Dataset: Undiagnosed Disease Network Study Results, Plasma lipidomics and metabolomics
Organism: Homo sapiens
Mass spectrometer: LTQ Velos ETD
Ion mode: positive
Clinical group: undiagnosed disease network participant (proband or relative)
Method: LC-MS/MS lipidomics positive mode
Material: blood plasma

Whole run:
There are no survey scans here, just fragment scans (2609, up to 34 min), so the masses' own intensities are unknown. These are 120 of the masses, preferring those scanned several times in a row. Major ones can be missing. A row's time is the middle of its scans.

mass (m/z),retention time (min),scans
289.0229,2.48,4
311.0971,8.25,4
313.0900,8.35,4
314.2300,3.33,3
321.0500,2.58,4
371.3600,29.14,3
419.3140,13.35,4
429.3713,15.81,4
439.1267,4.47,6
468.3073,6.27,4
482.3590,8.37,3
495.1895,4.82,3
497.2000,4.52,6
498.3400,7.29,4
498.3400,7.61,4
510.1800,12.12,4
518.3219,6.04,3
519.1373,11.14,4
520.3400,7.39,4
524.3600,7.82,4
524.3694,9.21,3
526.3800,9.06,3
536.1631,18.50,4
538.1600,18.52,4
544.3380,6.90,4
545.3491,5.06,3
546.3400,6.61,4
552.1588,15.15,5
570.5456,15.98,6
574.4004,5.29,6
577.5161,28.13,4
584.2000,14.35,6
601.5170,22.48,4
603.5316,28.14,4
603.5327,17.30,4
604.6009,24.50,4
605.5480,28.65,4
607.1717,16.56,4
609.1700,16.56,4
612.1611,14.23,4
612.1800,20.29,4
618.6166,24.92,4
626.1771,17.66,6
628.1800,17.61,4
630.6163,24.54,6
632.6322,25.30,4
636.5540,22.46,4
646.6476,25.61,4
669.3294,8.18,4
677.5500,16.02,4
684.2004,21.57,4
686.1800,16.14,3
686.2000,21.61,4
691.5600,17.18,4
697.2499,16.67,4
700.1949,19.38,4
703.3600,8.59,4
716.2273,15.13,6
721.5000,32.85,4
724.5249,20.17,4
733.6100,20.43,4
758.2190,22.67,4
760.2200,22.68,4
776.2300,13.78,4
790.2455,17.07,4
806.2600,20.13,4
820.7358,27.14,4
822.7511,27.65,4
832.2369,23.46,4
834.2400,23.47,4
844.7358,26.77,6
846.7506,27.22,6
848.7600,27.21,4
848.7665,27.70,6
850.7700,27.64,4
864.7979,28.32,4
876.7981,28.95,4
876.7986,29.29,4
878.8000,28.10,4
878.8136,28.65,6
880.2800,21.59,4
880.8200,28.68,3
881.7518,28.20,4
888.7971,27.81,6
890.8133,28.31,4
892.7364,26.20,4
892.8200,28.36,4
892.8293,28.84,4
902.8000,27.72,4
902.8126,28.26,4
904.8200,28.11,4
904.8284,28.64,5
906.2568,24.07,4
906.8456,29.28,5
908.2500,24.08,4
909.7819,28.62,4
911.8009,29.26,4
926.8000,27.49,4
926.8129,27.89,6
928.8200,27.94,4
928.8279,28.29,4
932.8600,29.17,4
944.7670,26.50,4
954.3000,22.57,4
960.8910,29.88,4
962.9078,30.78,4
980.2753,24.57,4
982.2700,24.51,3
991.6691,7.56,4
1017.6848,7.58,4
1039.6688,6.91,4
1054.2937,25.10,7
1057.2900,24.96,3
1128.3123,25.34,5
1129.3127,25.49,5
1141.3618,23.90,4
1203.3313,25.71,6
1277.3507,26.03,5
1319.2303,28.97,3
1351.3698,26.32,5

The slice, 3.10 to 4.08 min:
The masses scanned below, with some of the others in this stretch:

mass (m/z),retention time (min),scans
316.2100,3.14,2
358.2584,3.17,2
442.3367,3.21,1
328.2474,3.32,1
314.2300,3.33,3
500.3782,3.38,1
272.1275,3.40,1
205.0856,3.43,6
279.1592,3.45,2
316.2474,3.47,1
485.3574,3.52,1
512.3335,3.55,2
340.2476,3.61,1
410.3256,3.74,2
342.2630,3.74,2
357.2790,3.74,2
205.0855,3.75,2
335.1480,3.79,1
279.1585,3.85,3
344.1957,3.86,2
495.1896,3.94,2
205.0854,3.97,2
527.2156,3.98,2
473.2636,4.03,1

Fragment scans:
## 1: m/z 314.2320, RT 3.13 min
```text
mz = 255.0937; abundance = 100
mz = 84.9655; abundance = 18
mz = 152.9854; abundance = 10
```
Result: Ion formula probably C17H32NO4+. A better scan would help confirm this. Much of the strong signal is not assigned to this ion.

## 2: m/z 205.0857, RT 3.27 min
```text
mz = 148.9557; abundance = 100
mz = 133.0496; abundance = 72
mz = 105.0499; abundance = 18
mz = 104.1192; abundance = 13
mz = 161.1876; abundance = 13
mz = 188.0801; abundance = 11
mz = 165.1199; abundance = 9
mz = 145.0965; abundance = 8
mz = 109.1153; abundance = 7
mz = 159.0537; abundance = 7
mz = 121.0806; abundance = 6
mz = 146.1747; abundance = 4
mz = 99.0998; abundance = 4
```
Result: Ion formula probably C12H13O3+. A better scan would help confirm this. Much of the strong signal is not assigned to this ion.

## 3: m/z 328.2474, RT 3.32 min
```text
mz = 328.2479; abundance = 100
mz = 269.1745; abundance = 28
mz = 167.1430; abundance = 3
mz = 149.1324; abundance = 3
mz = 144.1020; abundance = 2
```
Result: Composition C18H34NO4+; not identified further.
Assigned peaks: 328.2479 = C18H34NO4+ precursor; 269.1745 = C15H25O4+ loss of C3H9N; 167.1430 = C11H19O+ loss of C7H15NO3; 149.1324 = C11H17+ loss of C7H17NO4; 144.1020 = C7H14NO2+ loss of C11H20O2

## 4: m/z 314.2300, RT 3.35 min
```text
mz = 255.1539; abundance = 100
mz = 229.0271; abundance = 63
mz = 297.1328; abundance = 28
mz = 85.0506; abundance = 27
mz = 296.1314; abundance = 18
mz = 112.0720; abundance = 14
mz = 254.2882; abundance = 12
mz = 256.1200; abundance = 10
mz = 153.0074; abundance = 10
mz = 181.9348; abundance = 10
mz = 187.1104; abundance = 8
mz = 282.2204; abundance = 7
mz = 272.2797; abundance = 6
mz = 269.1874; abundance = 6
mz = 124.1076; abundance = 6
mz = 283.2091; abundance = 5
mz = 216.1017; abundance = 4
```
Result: Composition C17H32NO4+; not identified further. A better scan would help confirm this. Much of the strong signal is not assigned to this ion.

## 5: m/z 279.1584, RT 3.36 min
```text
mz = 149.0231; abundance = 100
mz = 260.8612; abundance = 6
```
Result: Likely formula C16H22O4 ([M+H]+, ion C16H23O4+). Likely class: Benzene and substituted derivatives.
Assigned peaks: 149.0231 = C8H5O3+ loss of C8H18O

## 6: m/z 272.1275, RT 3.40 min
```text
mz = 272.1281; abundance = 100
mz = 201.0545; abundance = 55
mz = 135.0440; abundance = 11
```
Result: Composition C16H18NO3+; not identified further.
Assigned peaks: 272.1281 = C16H18NO3+ precursor; 201.0545 = C12H9O3+ loss of C4H9N; 135.0440 = C8H7O2+ loss of C8H11NO

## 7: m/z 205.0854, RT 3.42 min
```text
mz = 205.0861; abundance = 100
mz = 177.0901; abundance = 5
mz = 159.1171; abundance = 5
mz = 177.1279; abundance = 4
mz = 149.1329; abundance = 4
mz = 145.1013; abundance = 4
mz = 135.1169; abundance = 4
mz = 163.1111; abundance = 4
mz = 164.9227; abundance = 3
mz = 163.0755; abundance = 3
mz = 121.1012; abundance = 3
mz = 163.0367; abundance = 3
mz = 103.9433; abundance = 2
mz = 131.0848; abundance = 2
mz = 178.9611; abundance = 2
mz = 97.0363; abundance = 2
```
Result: Ion formula probably C12H13O3+. A better scan would help confirm this.

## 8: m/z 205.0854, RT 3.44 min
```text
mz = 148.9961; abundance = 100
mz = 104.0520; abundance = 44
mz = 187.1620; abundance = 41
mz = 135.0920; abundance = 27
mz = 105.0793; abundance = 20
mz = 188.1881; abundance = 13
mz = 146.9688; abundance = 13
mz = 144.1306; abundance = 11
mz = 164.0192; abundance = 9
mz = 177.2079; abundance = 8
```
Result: Ion formula probably C12H13O3+. A better scan would help confirm this. Much of the strong signal is not assigned to this ion.

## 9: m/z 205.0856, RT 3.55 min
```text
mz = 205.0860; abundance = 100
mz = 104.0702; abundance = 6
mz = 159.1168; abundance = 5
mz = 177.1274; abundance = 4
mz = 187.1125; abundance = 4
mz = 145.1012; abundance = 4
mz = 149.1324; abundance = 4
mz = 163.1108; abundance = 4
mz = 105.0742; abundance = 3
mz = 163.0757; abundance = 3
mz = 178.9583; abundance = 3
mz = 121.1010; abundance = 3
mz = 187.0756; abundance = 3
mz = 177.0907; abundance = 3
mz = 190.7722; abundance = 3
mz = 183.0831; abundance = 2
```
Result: Ion formula probably C12H13O3+. A better scan would help confirm this.

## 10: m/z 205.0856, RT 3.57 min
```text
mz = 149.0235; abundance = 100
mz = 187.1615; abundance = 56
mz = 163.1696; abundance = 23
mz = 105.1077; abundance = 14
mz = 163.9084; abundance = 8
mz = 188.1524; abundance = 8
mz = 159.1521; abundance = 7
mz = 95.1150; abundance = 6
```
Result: Composition C12H13O3+; not identified further. A better scan would help confirm this.
Structure candidates for C12H14O4 [M+H-H2O]+, most likely first: Diethyl phthalate, CCOC(=O)c1ccccc1C(=O)OCC (0.11); something else (0.89)
Assigned peaks: 149.0235 = C8H5O3+ loss of C4H8

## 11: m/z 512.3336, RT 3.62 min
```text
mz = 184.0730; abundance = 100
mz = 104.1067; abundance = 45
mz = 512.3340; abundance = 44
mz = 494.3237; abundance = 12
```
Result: Tentatively the lipid LPC 16:0;O (C24H50NO8P, [M+H]+).
Assigned peaks: 512.3340 = C24H51NO8P+ precursor; 494.3237 = C24H49NO7P+ loss of H2O; 184.0730 = C5H15NO4P+; 104.1067 = C5H14NO+

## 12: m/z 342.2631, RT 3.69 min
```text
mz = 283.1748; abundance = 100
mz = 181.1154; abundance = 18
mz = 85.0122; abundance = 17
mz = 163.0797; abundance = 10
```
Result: Ion formula probably C19H36NO4+. A better scan would help confirm this. Much of the strong signal is not assigned to this ion.

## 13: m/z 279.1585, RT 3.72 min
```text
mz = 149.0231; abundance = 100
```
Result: Likely formula C16H22O4 ([M+H]+, ion C16H23O4+).
Assigned peaks: 149.0231 = C8H5O3+ loss of C8H18O

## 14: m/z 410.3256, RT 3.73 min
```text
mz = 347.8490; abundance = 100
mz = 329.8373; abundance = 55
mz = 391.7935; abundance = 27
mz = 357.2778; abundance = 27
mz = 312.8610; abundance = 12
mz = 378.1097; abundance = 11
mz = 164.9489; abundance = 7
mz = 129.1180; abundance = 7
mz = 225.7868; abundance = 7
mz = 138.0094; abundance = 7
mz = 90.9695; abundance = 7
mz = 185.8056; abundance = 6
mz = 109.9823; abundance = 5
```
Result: Ion formula probably C24H44NO4+. A better scan would help confirm this.

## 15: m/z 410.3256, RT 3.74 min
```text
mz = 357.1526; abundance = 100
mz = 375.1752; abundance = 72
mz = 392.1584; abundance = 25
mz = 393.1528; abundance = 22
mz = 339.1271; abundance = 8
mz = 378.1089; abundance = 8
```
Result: Ion formula probably C24H44NO4+. A better scan would help confirm this. Much of the strong signal is not assigned to this ion.

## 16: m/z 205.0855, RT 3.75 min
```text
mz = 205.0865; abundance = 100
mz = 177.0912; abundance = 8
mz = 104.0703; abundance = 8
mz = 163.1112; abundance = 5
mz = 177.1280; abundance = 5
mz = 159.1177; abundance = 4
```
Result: Composition C12H13O3+; not identified further. A better scan would help confirm this.

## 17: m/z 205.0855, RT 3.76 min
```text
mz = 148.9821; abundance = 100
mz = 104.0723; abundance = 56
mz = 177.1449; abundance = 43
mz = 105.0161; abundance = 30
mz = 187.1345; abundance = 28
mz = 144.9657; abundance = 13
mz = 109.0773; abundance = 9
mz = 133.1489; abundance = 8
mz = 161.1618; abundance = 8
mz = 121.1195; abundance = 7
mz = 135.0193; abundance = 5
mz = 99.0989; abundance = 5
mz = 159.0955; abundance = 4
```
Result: Ion formula probably C12H13O3+. A better scan would help confirm this. Much of the strong signal is not assigned to this ion.

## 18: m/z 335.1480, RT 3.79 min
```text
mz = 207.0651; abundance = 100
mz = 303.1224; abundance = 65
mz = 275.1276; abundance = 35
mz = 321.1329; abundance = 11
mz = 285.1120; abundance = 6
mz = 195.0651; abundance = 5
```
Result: [M+H]+ of C18H22O6; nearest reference COC(=O)CCC(C)=CCc1c(O)c2c(c(C)c1OC)COC2=O, or a close isomer.
Assigned peaks: 321.1329 = C17H21O6+ loss of CH2; 303.1224 = C17H19O5+ loss of CH4O; 285.1120 = C17H17O4+; 275.1276 = C16H19O4+ loss of C2H4O2; 207.0651 = C11H11O4+ loss of C7H12O2; 195.0651 = C10H11O4+ loss of C8H12O2

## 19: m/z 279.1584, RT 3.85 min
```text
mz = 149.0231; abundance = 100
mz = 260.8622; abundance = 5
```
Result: Tentatively Dibutyl phthalate, CCCCOC(=O)c1ccccc1C(=O)OCCCC or a related isomer (C16H22O4, [M+H]+).
Assigned peaks: 149.0231 = C8H5O3+ loss of C8H18O

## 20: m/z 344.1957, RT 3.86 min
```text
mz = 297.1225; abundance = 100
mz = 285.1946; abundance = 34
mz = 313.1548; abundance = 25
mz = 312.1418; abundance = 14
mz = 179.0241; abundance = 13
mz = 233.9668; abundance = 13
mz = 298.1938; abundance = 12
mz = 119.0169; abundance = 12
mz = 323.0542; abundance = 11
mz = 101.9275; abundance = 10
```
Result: Mass differences fit CH5N to 313.1548. Candidate ion formulas, none certain: C19H26N3O3+, score 0.23.

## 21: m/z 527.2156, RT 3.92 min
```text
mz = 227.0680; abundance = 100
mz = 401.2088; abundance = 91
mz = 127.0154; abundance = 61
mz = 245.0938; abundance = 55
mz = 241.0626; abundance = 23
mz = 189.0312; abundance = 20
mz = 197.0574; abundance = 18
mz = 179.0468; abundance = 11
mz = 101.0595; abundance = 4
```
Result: Likely formula C22H40O10P2 ([M+H]+, ion C22H41O10P2+).
Structure candidates for C22H40O10P2 [M+H]+, most likely first: COP(=O)(OC)OCC(CO)(CO)COP(=O)(OC)Oc1ccc(C(C)(C)C)cc1C(C)(C)C (in silico) (0.14); something else (0.86)
Assigned peaks: 401.2088 = C20H34O6P+ loss of C2H7O4P; 245.0938 = C11H18O4P+; 241.0626 = C11H14O4P+; 227.0680 = C7H16O6P+; 197.0574 = C6H14O5P+; 189.0312 = C7H10O4P+; 179.0468 = C6H12O4P+; 127.0154 = C2H8O4P+; 101.0595 = C5H9O2+

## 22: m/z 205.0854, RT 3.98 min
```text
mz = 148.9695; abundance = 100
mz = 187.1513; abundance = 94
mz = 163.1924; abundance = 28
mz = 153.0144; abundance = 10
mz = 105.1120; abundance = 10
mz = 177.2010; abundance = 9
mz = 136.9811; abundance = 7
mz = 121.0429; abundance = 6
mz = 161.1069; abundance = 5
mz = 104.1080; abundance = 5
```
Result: Ion formula probably C12H13O3+. A better scan would help confirm this. Much of the strong signal is not assigned to this ion.

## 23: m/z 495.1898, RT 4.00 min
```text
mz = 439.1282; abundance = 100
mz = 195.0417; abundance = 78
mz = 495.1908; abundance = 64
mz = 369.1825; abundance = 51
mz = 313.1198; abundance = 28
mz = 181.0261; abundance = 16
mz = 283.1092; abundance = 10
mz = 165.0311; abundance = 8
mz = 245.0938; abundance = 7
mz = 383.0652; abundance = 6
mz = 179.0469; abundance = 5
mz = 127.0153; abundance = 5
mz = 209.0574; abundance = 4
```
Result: Mass differences fit C4H8 to 439.1282. Candidate ion formulas, none certain: C21H37O9P2+, score 0.59. Top candidate: [M+H]+ of C21H36O9P2. Under C21H37O9P2+: peaks explained: 439.1282 C17H29O9P2+, 383.0652 C13H21O9P2+, 369.1825 C19H30O5P+, 313.1198 C15H22O5P+, 283.1092 C14H20O4P+, 245.0938 C11H18O4P+, 209.0574 C7H14O5P+, 195.0417 C6H12O5P+, 181.0261 C5H10O5P+, 179.0469 C6H12O4P+, 165.0311 C5H10O4P+, 127.0153 C2H8O4P+.

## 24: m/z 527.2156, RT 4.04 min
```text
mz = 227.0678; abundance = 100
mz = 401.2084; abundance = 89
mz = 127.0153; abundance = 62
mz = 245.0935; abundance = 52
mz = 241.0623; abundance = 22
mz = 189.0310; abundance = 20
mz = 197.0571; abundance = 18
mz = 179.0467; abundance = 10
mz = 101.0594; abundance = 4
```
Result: Likely formula C22H40O10P2 ([M+H]+, ion C22H41O10P2+).
Structure candidates for C22H40O10P2 [M+H]+, most likely first: COP(=O)(OC)OCC(CO)(CO)COP(=O)(OC)Oc1ccc(C(C)(C)C)cc1C(C)(C)C (in silico) (0.14); something else (0.86)
Assigned peaks: 401.2084 = C20H34O6P+ loss of C2H7O4P; 245.0935 = C11H18O4P+; 241.0623 = C11H14O4P+; 227.0678 = C7H16O6P+; 197.0571 = C6H14O5P+; 189.0310 = C7H10O4P+; 179.0467 = C6H12O4P+; 127.0153 = C2H8O4P+; 101.0594 = C5H9O2+

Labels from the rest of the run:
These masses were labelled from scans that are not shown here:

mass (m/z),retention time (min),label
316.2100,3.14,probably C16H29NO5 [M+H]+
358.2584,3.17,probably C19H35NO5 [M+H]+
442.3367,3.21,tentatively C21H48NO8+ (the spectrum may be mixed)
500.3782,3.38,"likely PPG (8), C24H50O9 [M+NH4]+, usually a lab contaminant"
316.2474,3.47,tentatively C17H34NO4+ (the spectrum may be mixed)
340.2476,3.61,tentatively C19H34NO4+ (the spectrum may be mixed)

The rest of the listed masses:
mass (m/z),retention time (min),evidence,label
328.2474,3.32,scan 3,C18H34NO4+
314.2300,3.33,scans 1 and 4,tentatively C17H32NO4+ (the spectrum may be mixed)
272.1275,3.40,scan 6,C16H18NO3+
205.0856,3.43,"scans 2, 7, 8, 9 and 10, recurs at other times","tentatively C12H13O3+ (the spectrum may be mixed) (perhaps background, or a peak's tail)"
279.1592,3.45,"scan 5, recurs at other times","probably C16H22O4 [M+H]+ (perhaps background, or a peak's tail)"
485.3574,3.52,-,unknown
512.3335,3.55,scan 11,"tentatively LPC 16:0;O, C24H50NO8P [M+H]+"
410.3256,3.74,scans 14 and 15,tentatively C24H44NO4+
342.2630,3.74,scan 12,tentatively C19H36NO4+ (the spectrum may be mixed)
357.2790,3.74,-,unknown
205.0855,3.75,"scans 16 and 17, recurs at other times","probably C12H13O3+ (perhaps background, or a peak's tail)"
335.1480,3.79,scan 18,"tentatively COC(=O)CCC(C)=CCc1c(O)c2c(c(C)c1OC)COC2=O or an isomer, C18H22O6 [M+H]+"
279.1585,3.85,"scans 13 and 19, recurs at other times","tentatively Dibutyl phthalate or an isomer, C16H22O4 [M+H]+, usually a lab contaminant (perhaps background, or a peak's tail)"
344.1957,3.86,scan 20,unknown
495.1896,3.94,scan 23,unknown
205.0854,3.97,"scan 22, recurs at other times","tentatively C12H13O3+ (the spectrum may be mixed) (perhaps background, or a peak's tail)"
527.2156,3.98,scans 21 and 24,probably C22H40O10P2 [M+H]+
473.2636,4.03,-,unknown